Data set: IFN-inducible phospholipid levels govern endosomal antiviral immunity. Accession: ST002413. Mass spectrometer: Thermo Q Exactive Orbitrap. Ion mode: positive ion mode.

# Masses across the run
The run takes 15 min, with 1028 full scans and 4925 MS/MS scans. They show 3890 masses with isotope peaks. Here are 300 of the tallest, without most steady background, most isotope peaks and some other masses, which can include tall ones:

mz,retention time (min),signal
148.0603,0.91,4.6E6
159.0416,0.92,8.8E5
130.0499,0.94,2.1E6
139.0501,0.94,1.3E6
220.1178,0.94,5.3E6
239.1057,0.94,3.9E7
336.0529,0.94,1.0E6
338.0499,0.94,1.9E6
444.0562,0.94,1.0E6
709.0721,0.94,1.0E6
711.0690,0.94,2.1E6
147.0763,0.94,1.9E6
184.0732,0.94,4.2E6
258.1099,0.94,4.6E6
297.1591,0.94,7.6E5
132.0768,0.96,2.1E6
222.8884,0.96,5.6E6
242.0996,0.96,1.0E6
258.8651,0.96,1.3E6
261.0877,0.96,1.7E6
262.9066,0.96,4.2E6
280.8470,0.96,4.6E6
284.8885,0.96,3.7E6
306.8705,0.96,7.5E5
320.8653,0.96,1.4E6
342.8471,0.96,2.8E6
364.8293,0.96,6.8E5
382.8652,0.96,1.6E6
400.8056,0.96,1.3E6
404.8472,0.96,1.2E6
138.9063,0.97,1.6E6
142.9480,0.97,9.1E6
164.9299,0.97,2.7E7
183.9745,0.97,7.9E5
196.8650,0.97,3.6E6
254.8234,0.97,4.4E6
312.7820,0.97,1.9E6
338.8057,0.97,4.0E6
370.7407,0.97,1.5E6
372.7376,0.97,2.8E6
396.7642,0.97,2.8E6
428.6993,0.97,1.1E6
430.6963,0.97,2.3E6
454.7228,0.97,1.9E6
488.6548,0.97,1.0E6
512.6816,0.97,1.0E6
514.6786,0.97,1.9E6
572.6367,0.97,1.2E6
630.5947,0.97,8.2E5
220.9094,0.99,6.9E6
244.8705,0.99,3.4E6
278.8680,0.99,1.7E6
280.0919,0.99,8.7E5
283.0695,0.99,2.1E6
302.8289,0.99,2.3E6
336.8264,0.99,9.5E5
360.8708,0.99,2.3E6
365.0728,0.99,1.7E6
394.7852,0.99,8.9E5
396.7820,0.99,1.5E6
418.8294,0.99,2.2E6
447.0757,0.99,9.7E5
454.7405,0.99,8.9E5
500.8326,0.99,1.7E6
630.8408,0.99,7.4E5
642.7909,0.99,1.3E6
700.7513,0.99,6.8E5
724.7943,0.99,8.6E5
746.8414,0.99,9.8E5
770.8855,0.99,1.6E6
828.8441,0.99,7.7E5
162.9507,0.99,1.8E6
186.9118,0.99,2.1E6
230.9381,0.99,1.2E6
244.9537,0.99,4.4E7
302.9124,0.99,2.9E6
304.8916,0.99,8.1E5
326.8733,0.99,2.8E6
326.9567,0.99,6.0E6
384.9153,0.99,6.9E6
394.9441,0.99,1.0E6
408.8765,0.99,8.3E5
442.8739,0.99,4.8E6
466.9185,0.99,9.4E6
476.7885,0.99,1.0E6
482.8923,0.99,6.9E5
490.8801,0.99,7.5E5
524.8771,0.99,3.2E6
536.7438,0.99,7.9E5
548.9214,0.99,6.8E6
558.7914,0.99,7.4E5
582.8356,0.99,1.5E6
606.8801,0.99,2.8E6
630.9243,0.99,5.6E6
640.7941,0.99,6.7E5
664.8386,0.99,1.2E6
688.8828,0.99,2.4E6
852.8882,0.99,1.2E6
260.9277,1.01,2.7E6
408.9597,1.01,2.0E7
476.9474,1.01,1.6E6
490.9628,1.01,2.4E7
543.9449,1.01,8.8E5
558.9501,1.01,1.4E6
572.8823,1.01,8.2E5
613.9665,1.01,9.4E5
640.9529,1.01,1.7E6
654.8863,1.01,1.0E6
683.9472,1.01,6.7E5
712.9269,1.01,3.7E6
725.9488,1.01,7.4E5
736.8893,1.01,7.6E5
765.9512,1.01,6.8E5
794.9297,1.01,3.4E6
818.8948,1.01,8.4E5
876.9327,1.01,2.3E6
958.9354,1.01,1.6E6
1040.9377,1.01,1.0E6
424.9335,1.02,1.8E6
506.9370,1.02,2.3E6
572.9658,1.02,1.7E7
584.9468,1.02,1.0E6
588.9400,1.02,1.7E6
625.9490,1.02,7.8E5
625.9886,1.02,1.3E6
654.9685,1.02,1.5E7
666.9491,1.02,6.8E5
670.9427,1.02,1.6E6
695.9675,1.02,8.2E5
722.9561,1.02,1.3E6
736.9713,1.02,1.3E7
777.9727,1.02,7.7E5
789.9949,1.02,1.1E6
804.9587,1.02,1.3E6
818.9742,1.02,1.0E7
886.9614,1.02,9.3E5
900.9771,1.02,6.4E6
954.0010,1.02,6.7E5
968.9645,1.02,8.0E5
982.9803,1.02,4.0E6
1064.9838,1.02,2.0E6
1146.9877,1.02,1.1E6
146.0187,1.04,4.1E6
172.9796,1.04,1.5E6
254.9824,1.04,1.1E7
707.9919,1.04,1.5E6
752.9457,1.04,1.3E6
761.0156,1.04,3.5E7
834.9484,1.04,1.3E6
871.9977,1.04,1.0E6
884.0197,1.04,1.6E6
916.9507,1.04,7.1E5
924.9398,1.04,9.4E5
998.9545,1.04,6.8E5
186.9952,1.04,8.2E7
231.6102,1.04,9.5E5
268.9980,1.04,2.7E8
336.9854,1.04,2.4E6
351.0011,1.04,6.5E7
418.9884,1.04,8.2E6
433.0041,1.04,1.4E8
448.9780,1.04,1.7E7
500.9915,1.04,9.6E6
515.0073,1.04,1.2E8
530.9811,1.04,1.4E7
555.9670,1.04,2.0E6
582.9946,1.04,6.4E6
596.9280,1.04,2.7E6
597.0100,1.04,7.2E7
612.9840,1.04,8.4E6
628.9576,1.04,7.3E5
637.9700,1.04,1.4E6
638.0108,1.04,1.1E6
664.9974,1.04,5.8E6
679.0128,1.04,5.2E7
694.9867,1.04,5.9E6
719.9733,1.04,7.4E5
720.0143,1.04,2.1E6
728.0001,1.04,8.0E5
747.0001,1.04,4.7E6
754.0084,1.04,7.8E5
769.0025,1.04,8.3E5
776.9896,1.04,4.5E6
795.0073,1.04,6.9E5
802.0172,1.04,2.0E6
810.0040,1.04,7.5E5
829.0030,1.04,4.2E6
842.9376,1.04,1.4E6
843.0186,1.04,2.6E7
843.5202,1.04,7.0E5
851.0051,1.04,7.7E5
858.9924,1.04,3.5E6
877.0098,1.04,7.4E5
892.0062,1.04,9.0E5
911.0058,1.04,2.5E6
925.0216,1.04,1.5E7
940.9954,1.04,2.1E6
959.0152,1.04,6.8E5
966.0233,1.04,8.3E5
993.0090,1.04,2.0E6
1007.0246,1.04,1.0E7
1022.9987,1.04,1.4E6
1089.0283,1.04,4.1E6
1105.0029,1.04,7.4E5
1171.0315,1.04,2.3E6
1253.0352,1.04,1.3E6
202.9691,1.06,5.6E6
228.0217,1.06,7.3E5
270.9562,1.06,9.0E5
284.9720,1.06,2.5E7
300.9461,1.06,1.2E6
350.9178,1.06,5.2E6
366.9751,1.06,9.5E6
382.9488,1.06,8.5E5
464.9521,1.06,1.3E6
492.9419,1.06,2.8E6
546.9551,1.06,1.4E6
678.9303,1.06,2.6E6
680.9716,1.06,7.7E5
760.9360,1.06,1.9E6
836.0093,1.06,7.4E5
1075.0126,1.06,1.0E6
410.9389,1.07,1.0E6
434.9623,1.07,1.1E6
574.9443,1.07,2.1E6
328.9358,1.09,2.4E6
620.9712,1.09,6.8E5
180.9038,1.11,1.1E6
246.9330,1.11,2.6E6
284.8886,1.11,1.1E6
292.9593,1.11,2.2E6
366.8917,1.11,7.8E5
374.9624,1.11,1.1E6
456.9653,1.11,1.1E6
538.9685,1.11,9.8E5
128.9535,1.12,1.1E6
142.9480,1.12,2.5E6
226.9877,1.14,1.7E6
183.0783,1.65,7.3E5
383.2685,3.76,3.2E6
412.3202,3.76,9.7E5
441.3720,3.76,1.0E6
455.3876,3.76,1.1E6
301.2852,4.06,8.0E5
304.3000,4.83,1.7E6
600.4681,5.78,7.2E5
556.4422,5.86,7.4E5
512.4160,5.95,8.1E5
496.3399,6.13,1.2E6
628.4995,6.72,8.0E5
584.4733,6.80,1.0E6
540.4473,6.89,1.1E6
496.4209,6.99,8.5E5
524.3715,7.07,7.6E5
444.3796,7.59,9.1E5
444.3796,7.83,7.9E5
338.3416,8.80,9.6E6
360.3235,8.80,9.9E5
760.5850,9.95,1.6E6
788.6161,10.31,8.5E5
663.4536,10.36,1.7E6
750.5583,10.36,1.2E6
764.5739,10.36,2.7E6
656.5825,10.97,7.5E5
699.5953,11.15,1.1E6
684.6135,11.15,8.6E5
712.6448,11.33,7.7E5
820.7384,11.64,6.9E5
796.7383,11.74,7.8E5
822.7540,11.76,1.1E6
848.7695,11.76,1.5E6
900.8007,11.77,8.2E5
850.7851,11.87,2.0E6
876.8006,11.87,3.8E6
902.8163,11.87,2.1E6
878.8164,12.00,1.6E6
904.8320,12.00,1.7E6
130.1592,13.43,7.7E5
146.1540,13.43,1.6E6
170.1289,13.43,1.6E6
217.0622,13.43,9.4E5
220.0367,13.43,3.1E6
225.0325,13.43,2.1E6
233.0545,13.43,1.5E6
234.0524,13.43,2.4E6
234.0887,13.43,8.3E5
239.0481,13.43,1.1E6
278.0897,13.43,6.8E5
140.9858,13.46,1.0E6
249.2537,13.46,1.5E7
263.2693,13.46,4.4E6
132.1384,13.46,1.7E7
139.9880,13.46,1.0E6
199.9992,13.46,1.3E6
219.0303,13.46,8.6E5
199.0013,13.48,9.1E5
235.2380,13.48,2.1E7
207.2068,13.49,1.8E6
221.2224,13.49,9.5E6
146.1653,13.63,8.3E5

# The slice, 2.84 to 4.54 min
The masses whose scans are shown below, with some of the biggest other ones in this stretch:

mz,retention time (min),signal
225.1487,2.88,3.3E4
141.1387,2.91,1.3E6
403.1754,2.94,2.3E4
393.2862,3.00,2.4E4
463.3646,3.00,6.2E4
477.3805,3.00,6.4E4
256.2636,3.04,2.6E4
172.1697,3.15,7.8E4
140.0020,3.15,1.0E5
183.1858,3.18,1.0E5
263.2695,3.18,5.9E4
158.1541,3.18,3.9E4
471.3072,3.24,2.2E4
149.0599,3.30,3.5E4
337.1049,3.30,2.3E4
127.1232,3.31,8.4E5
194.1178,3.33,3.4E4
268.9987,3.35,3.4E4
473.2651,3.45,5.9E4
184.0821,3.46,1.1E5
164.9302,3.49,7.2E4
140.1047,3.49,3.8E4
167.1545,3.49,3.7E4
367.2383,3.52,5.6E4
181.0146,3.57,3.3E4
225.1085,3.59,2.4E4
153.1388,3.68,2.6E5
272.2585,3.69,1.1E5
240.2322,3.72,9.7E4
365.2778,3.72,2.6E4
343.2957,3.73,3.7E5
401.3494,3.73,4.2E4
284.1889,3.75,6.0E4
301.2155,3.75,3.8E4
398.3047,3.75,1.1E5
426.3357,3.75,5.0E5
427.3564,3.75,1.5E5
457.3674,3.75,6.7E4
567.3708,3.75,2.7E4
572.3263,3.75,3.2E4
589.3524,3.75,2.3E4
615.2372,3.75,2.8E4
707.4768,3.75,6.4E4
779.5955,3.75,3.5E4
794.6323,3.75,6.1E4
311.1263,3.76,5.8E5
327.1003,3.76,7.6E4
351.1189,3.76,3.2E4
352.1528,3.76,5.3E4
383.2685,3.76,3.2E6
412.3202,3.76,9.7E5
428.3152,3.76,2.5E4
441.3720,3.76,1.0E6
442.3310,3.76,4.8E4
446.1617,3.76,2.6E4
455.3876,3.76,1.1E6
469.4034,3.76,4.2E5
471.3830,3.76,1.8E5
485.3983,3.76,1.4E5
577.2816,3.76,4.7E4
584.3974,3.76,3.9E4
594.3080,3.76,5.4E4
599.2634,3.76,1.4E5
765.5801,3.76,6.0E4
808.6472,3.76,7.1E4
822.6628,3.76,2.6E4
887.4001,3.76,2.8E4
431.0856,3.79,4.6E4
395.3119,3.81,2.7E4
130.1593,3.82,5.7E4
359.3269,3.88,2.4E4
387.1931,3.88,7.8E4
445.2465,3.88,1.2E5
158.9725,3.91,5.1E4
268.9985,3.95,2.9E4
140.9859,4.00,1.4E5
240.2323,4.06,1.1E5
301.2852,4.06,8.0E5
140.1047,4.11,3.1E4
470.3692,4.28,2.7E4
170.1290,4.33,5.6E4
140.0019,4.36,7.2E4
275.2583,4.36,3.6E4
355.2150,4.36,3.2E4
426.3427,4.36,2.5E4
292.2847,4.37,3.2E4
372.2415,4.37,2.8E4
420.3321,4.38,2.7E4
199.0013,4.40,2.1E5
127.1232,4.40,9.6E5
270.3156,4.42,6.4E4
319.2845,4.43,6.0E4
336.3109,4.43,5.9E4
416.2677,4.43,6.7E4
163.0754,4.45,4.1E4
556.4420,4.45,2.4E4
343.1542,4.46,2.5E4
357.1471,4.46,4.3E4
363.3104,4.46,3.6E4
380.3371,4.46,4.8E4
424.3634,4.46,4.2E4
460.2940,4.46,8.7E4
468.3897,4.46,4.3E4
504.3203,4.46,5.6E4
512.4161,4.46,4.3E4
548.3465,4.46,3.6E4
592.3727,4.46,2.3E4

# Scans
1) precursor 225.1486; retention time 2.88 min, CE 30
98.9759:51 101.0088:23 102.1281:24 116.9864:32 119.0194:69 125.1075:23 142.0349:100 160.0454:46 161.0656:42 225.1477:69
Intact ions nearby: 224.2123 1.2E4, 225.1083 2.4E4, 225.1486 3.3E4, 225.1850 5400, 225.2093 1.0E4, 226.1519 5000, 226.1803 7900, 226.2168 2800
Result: Small ions: 102.1281 C6H16N+. The spectrum may be mixed.

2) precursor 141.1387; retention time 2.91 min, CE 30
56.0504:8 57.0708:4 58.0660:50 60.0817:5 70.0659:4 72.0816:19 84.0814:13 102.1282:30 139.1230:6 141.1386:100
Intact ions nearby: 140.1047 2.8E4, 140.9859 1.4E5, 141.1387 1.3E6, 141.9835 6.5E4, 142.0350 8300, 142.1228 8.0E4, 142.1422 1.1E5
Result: Ion C8H17N2+, likely [M+H]+ of C8H16N2; structure open. Estimated probability 0.72.

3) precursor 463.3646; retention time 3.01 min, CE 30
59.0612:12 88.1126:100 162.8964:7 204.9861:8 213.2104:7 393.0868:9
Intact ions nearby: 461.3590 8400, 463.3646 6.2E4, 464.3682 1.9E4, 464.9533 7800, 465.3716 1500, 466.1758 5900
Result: Small ions: 88.1126 C5H14N+. Ranked ion formulas (unconfirmed): C26H47N4O3+, score 0.25.

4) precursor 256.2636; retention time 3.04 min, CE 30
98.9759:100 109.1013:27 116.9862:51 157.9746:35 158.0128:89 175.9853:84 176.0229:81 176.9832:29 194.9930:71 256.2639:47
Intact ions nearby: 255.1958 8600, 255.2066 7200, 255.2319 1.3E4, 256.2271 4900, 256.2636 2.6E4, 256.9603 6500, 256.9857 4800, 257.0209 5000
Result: Best ion formula, uncertain: C16H34NO+. This spectrum alone may not be enough to confirm it. Much of the strong signal is not assigned to this ion. The spectrum may be mixed.

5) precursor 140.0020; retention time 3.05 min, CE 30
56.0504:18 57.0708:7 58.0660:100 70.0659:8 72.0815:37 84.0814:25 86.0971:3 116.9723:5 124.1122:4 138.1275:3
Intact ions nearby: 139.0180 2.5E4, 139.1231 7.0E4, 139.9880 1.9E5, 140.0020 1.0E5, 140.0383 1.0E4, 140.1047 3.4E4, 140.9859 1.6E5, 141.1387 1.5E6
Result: No annotation. The spectrum may be mixed.

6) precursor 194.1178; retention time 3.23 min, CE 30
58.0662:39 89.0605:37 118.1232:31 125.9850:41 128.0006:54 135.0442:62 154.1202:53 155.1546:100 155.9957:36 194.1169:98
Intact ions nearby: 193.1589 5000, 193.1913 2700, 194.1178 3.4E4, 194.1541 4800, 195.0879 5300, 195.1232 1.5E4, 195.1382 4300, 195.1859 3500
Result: Losses from the precursor: C3H9N to 135.0442. Small ions: 118.1232 C6H16NO+, 89.0605 C4H9O2+. Often a marker: 89.0605 (polyethylene glycol unit); isomers are possible.

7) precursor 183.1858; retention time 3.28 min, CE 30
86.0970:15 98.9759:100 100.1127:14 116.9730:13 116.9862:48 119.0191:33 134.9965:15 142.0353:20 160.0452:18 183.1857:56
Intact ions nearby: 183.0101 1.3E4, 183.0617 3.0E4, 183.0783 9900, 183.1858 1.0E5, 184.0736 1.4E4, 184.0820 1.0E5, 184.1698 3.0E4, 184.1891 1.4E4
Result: The ion is C11H23N2+. A better scan would help confirm this. Much of the strong signal is not assigned to this ion.

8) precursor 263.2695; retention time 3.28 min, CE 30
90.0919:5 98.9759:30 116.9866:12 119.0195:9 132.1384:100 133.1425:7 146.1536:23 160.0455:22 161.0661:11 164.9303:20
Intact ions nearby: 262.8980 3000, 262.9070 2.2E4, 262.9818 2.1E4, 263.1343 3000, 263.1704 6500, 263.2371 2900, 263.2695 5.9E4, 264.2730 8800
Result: Ion C14H35N2O2+, likely [2M+H]+ of C7H17NO; structure open. Estimated probability 0.71. Likely class: Organonitrogen compounds. Another ion of the same compound would help confirm this. The spectrum may be mixed.

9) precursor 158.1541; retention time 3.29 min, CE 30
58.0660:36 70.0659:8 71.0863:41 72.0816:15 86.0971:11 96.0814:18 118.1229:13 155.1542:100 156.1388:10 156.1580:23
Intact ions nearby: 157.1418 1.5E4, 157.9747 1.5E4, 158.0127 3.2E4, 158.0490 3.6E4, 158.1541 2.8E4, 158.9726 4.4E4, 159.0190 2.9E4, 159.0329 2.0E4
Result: Ion C9H20NO+, likely [M+H]+ of C9H19NO; structure open. Estimated probability 0.75. The spectrum may be mixed.

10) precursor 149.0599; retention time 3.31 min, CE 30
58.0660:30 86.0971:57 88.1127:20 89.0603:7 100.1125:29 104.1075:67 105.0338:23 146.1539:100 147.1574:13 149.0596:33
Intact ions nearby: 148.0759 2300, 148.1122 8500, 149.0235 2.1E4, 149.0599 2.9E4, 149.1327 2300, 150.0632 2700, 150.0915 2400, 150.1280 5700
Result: Small ions: 86.0971 C5H12N+. Often a marker: 86.0971 (leucine or isoleucine immonium); isomers are possible.

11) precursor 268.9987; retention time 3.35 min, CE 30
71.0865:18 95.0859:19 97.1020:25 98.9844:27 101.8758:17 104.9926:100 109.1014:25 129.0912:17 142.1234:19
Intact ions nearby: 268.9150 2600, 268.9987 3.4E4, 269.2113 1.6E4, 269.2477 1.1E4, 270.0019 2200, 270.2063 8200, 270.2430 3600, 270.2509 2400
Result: No annotation. The spectrum may be mixed.

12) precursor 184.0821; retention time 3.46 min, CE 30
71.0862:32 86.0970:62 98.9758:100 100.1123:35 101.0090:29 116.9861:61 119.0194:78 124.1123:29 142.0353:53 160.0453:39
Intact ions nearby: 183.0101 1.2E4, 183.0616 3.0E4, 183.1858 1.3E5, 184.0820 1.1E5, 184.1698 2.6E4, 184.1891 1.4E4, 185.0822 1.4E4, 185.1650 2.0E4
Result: Losses from the precursor: C3H6 to 142.0353.

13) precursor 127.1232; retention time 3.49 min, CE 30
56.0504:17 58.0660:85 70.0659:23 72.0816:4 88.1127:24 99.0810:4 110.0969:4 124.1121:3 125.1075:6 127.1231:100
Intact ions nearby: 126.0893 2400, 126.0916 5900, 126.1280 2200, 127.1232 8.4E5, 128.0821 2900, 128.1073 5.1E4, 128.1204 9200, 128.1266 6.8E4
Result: Ion C7H15N2+, likely [M+H]+ of C7H14N2; structure open. Estimated probability 0.71.

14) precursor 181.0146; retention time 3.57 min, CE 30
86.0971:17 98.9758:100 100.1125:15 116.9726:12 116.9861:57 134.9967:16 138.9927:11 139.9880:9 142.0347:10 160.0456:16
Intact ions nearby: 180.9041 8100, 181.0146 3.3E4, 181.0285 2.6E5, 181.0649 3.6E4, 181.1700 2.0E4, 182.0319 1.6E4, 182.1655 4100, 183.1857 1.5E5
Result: Probably not a sample metabolite as such: calcium adduct ion, CaC5H10O3Na+. Estimated probability 0.65. The spectrum may be mixed.

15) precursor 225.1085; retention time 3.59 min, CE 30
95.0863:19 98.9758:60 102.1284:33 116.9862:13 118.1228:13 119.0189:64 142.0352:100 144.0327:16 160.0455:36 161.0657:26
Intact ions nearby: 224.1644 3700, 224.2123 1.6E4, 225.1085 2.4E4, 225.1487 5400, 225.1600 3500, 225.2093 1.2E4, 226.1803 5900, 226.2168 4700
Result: No annotation. The spectrum may be mixed.

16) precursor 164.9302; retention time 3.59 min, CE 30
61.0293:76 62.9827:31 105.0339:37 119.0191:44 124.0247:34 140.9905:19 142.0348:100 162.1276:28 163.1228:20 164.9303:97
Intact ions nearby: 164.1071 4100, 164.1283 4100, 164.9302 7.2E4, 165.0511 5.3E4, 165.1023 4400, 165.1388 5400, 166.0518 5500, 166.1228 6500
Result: Unknown. The spectrum may be mixed.

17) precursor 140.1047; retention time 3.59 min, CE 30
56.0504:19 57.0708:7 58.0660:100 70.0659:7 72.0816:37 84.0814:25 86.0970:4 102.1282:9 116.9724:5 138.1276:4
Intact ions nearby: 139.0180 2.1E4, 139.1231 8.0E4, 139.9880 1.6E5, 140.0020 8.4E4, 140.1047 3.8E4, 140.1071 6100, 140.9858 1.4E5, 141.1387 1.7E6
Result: Best ion formula, uncertain: C6H15NNaO+. Estimated probability 0.79. The spectrum may be mixed.
Chance of each structure for C6H15NO [M+Na]+:
  N,N-Diethylethanolamine, CCN(CC)CCO, p=15%
  something else, p=85%

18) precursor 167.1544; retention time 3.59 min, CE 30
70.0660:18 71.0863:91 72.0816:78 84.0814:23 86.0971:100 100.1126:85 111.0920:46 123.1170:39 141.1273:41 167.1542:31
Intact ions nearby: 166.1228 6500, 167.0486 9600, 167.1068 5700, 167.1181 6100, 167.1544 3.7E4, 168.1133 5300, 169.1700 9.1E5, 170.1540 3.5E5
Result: The ion is C10H19N2+. Estimated probability 0.93.

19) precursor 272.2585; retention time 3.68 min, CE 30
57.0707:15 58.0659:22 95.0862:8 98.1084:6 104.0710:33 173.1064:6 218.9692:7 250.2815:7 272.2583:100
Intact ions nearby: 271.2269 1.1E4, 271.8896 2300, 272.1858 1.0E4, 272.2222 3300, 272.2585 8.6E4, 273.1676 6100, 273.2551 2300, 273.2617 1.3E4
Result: Likely 2-(Dodecyldimethylammonio)acetate, CCCCCCCCCCCC[N+](C)(C)CC(=O)[O-] or a close isomer (C16H33NO2, [M+H]+). Estimated probability 0.79. Likely class: Carboxylic acids and derivatives.

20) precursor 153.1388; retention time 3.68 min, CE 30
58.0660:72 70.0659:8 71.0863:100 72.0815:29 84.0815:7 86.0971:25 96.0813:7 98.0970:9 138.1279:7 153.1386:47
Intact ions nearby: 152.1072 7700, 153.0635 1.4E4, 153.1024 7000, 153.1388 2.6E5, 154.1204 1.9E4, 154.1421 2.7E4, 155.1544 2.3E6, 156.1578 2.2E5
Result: The ion is C9H17N2+. Estimated probability 0.99.

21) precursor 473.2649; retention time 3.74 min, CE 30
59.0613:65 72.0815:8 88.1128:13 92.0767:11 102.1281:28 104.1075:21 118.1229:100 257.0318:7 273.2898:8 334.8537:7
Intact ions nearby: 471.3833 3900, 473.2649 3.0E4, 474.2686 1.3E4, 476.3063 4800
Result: Small ions: 118.1229 C6H16NO+, 104.1075 C5H14NO+, 102.1281 C6H16N+, 88.1128 C5H14N+, 72.0815 C4H10N+. Often a marker: 104.1075 (choline); isomers are possible.

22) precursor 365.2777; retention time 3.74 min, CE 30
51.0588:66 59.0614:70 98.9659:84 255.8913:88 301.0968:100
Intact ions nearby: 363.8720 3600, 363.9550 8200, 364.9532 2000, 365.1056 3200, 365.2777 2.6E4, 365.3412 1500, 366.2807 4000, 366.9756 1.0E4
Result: The ion is C19H38N2NaO3+. A better scan would help confirm this. Much of the strong signal is not assigned to this ion.

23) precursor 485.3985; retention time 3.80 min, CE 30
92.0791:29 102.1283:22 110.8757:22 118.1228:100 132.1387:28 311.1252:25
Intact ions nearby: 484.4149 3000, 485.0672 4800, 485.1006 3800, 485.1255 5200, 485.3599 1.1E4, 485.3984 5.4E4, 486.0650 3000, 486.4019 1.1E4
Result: Small ions: 132.1387 C7H18NO+, 118.1228 C6H16NO+, 102.1283 C6H16N+. Ranked ion formulas (unconfirmed): C26H54N4O2P+, score 0.21.

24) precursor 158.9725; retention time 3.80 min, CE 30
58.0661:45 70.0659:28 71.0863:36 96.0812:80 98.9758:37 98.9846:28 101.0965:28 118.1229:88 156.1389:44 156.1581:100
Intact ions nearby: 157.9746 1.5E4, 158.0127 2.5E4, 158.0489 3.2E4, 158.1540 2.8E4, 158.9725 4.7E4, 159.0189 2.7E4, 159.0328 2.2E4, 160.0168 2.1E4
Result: No confident match or formula. The spectrum may be mixed.

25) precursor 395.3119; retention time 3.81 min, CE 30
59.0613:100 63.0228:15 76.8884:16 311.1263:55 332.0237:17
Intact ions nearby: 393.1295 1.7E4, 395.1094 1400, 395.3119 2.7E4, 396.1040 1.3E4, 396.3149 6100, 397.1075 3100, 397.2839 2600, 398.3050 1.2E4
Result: The ion is C19H43N2O6+. Another ion of the same compound would help confirm this. Estimated probability 0.95.

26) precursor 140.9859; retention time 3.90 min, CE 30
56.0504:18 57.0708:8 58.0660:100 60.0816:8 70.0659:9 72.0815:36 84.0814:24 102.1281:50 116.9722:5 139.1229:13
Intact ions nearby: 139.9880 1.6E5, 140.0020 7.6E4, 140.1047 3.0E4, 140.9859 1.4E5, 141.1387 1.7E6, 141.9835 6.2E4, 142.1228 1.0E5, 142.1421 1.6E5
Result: Not annotated. The spectrum may be mixed.

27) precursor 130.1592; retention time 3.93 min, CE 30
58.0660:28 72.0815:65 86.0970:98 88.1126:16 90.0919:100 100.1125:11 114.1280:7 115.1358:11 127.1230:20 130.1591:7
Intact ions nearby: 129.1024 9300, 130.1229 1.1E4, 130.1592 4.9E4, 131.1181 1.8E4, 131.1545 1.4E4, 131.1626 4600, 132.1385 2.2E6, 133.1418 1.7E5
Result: Losses from the precursor: C3H6 to 88.1126. The ion is C8H20N+. Estimated probability 0.95. Likely class: Organonitrogen compounds.
Chance of each structure for C8H20N [M]+:
  diethyl-methyl-propylazanium, CCC[N+](C)(CC)CC, p=6%
  Tetraethylammonium, CC[N+](CC)(CC)CC, p=4%
  something else, p=90%

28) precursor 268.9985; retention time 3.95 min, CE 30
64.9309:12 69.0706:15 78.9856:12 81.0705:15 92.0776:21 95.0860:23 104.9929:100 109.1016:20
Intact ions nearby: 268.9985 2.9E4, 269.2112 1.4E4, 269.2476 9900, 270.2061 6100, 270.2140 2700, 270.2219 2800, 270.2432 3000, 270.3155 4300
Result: Probably not a sample metabolite as such: salt cluster ion, C6H9O6Na4+. Estimated probability 0.97. The spectrum may be mixed.

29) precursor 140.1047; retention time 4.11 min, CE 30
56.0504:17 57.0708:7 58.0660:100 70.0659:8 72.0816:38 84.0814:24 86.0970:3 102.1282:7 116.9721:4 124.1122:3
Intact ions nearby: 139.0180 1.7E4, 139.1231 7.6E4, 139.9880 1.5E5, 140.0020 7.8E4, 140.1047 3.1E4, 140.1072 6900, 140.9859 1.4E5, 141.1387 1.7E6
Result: Best ion formula, uncertain: C6H15NNaO+. Estimated probability 0.79. The spectrum may be mixed.
Chance of each structure for C6H15NO [M+Na]+:
  N,N-Diethylethanolamine, CCN(CC)CCO, p=15%
  something else, p=85%

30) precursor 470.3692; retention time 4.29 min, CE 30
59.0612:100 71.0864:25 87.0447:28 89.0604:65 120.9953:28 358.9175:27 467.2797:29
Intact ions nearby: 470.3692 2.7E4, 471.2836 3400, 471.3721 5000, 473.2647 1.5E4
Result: Small ions: 89.0604 C4H9O2+, 87.0447 C4H7O2+. Often a marker: 89.0604 (polyethylene glycol unit); isomers are possible.

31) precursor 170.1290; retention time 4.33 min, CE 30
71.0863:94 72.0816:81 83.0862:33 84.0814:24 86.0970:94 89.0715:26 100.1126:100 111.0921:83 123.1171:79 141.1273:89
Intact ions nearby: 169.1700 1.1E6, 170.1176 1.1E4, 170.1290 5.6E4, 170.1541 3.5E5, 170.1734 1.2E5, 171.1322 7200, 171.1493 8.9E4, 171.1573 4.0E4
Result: Best ion formula, uncertain: C8H16N3O+. Estimated probability 0.59. The spectrum may be mixed.

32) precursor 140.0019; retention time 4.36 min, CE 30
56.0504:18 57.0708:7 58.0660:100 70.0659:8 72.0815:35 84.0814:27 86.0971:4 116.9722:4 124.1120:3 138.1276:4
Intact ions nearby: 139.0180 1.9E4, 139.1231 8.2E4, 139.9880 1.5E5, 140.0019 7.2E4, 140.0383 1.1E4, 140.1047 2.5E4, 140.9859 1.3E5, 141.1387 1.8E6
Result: Not annotated. The spectrum may be mixed.

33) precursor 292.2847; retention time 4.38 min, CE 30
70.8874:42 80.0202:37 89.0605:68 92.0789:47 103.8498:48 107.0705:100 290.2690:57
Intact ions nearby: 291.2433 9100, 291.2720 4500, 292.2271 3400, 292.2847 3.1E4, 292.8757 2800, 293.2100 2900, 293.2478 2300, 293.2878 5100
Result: The ion is C16H38NO3+. A better scan would help confirm this.

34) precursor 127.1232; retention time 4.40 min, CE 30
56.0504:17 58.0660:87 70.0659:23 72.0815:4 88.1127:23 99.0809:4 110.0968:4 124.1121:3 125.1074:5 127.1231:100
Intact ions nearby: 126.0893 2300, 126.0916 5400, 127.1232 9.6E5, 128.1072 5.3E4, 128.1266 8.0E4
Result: Ion C7H15N2+, likely [M+H]+ of C7H14N2; structure open. Estimated probability 0.71.

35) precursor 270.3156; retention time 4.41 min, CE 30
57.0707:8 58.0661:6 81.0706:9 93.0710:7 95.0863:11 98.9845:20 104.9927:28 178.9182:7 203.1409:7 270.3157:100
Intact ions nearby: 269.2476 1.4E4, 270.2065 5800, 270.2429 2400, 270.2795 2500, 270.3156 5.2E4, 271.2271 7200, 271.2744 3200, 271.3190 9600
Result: Best ion formula, uncertain: C18H40N+.

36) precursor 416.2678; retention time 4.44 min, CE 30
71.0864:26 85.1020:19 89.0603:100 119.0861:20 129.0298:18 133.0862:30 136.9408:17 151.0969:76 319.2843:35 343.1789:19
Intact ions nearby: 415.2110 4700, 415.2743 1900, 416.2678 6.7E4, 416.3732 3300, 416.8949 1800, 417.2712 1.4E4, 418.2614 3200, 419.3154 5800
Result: Tentatively 2-[2-(2-dodecoxyethoxy)ethoxy]ethyl hydrogen sulfate, CCCCCCCCCCCCOCCOCCOCCOS(=O)(=O)O or a related isomer (C18H38O7S, [M+NH4]+). Estimated probability 0.65. Likely class: Organic sulfuric acids and derivatives.

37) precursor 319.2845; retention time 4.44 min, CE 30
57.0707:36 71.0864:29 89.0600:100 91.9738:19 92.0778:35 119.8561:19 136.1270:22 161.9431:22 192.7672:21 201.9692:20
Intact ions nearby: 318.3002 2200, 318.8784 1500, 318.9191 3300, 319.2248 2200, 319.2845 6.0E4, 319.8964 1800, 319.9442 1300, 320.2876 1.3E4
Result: Tentatively Triethylene Glycol Monododecyl Ether, CCCCCCCCCCCCOCCOCCOCCO or a related isomer (C18H38O4, [M+H]+). Estimated probability 0.57.
Chance of each structure for C18H38O4 [M+H]+:
  Triethylene Glycol Monododecyl Ether, CCCCCCCCCCCCOCCOCCOCCO, p=30%
  something else, p=70%

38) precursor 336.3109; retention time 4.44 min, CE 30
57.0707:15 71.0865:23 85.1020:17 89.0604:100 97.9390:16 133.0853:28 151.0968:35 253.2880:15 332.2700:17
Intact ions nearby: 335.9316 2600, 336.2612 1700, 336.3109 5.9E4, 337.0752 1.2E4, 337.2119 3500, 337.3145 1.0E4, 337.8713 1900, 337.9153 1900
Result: Likely Triethylene Glycol Monododecyl Ether, CCCCCCCCCCCCOCCOCCOCCO or a close isomer (C18H38O4, [M+NH4]+). Estimated probability 0.76. Likely class: Organooxygen compounds.

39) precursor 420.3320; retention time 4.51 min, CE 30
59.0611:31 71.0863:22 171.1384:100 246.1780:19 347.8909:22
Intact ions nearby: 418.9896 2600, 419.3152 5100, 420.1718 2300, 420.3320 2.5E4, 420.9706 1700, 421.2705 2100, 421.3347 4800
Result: The ion is C22H46NO6+. Estimated probability 0.96.
Chance of each structure for C22H42O6 [M+NH4]+:
  Triethylene glycol bis(2-ethylhexanoate), CCCCC(CC)C(=O)OCCOCCOCCOC(=O)C(CC)CCCC, p=15%
  something else, p=85%

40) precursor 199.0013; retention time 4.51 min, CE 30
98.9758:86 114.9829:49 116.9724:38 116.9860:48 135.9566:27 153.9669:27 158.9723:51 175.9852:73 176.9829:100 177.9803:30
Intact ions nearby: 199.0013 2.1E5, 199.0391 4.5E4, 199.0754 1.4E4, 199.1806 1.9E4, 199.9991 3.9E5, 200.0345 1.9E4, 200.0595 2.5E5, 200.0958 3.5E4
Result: Likely inorganic or metal-containing ion. Estimated probability 0.80.

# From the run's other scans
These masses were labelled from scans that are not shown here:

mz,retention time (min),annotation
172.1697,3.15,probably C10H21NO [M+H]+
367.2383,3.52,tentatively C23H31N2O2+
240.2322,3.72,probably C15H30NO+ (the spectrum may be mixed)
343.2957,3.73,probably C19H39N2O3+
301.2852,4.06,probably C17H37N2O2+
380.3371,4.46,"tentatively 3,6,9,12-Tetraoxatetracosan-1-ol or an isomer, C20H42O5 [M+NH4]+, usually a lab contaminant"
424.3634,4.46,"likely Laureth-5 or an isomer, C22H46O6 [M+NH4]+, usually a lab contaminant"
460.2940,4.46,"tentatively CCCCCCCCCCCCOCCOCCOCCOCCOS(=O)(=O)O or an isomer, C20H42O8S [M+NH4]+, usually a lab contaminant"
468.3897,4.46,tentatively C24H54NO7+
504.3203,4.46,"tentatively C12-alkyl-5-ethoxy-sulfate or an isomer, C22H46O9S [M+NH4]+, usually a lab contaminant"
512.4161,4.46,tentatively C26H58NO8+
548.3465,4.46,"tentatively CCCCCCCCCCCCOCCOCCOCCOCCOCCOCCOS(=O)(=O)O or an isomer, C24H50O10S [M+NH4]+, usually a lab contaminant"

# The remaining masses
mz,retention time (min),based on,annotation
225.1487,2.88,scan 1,unknown
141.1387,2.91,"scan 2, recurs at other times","probably C8H16N2 [M+H]+ (perhaps background, or a peak's tail)"
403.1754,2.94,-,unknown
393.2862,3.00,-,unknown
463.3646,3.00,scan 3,unknown
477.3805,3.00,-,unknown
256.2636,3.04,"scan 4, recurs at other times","tentatively C16H34NO+ (the spectrum may be mixed) (perhaps background, or a peak's tail)"
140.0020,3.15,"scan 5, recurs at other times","unknown (perhaps background, or a peak's tail)"
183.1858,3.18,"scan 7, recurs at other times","probably C11H23N2+ (the spectrum may be mixed) (perhaps background, or a peak's tail)"
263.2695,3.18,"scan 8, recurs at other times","probably C7H17NO [2M+H]+ (the spectrum may be mixed) (perhaps background, or a peak's tail)"
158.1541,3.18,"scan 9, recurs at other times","probably C9H19NO [M+H]+ (the spectrum may be mixed) (perhaps background, or a peak's tail)"
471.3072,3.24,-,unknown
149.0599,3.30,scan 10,unknown
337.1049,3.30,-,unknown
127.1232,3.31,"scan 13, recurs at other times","probably C7H14N2 [M+H]+ (perhaps background, or a peak's tail)"
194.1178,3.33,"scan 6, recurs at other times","unknown (perhaps background, or a peak's tail)"
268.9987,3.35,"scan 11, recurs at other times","unknown (perhaps background, or a peak's tail)"
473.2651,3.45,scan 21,unknown
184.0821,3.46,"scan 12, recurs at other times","unknown (perhaps background, or a peak's tail)"
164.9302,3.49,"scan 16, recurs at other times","unknown (perhaps background, or a peak's tail)"
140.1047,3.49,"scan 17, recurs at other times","tentatively C6H15NNaO+ (the spectrum may be mixed) (perhaps background, or a peak's tail)"
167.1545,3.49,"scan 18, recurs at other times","C10H19N2+ (perhaps background, or a peak's tail)"
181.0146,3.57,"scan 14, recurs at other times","probably a calcium adduct ion (perhaps background, or a peak's tail)"
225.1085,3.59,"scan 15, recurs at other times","unknown (perhaps background, or a peak's tail)"
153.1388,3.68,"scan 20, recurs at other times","C9H17N2+ (perhaps background, or a peak's tail)"
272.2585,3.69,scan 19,"likely 2-(Dodecyldimethylammonio)acetate or an isomer, C16H33NO2 [M+H]+, usually a lab contaminant"
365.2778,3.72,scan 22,probably C19H38N2NaO3+ (the spectrum may be mixed)
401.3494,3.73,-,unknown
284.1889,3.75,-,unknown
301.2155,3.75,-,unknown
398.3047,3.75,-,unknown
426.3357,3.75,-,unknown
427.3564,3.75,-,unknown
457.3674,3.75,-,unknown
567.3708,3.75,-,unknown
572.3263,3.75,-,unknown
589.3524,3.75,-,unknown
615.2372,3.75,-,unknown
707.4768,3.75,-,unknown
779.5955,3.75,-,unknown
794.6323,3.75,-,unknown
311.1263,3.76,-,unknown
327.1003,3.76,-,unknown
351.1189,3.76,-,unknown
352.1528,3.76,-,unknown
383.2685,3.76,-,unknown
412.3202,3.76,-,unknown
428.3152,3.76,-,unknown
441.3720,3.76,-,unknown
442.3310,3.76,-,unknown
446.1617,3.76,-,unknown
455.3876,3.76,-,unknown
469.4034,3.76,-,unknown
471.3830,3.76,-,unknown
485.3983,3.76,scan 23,unknown
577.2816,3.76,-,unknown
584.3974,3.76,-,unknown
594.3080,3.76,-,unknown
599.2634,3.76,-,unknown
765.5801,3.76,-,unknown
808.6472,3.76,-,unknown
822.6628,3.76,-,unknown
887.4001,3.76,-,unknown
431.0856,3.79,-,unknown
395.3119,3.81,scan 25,probably C19H43N2O6+
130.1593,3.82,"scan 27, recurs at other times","C8H20N+ (perhaps background, or a peak's tail)"
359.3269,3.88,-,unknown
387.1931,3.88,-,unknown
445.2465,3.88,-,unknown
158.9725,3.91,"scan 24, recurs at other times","unknown (perhaps background, or a peak's tail)"
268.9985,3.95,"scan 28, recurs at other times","probably a salt cluster ion (perhaps background, or a peak's tail)"
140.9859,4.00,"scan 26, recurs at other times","unknown (perhaps background, or a peak's tail)"
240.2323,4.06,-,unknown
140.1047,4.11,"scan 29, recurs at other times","tentatively C6H15NNaO+ (the spectrum may be mixed) (perhaps background, or a peak's tail)"
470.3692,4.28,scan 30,unknown
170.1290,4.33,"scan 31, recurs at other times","tentatively C8H16N3O+ (the spectrum may be mixed) (perhaps background, or a peak's tail)"
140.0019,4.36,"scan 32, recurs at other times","unknown (perhaps background, or a peak's tail)"
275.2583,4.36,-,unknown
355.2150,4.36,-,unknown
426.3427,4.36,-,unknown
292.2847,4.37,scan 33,probably C16H38NO3+
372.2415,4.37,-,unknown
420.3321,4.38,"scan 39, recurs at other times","C22H46NO6+ (perhaps background, or a peak's tail)"
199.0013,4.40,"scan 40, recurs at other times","probably an inorganic or metal-containing ion (perhaps background, or a peak's tail)"
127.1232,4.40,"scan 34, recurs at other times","probably C7H14N2 [M+H]+ (perhaps background, or a peak's tail)"
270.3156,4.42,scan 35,tentatively C18H40N+
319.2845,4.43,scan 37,"tentatively Triethylene Glycol Monododecyl Ether or an isomer, C18H38O4 [M+H]+, usually a lab contaminant"
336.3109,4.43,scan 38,"likely Triethylene Glycol Monododecyl Ether or an isomer, C18H38O4 [M+NH4]+, usually a lab contaminant"
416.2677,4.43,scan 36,"tentatively 2-[2-(2-dodecoxyethoxy)ethoxy]ethyl hydrogen sulfate or an isomer, C18H38O7S [M+NH4]+, usually a lab contaminant"
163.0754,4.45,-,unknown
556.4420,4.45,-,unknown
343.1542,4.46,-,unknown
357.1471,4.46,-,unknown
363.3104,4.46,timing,"probably [M+H]+ of the molecule that gives 380.3371 (tentatively 3,6,9,12-Tetraoxatetracosan-1-ol or an isomer), usually a lab contaminant"
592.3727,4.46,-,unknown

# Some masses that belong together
- At 4.46 min, 2 masses probably come from one molecule, tentatively 3,6,9,12-Tetraoxatetracosan-1-ol or an isomer (C20H42O5), usually a lab contaminant: 380.3371 [M+NH4]+ and 363.3104 [M+H]+.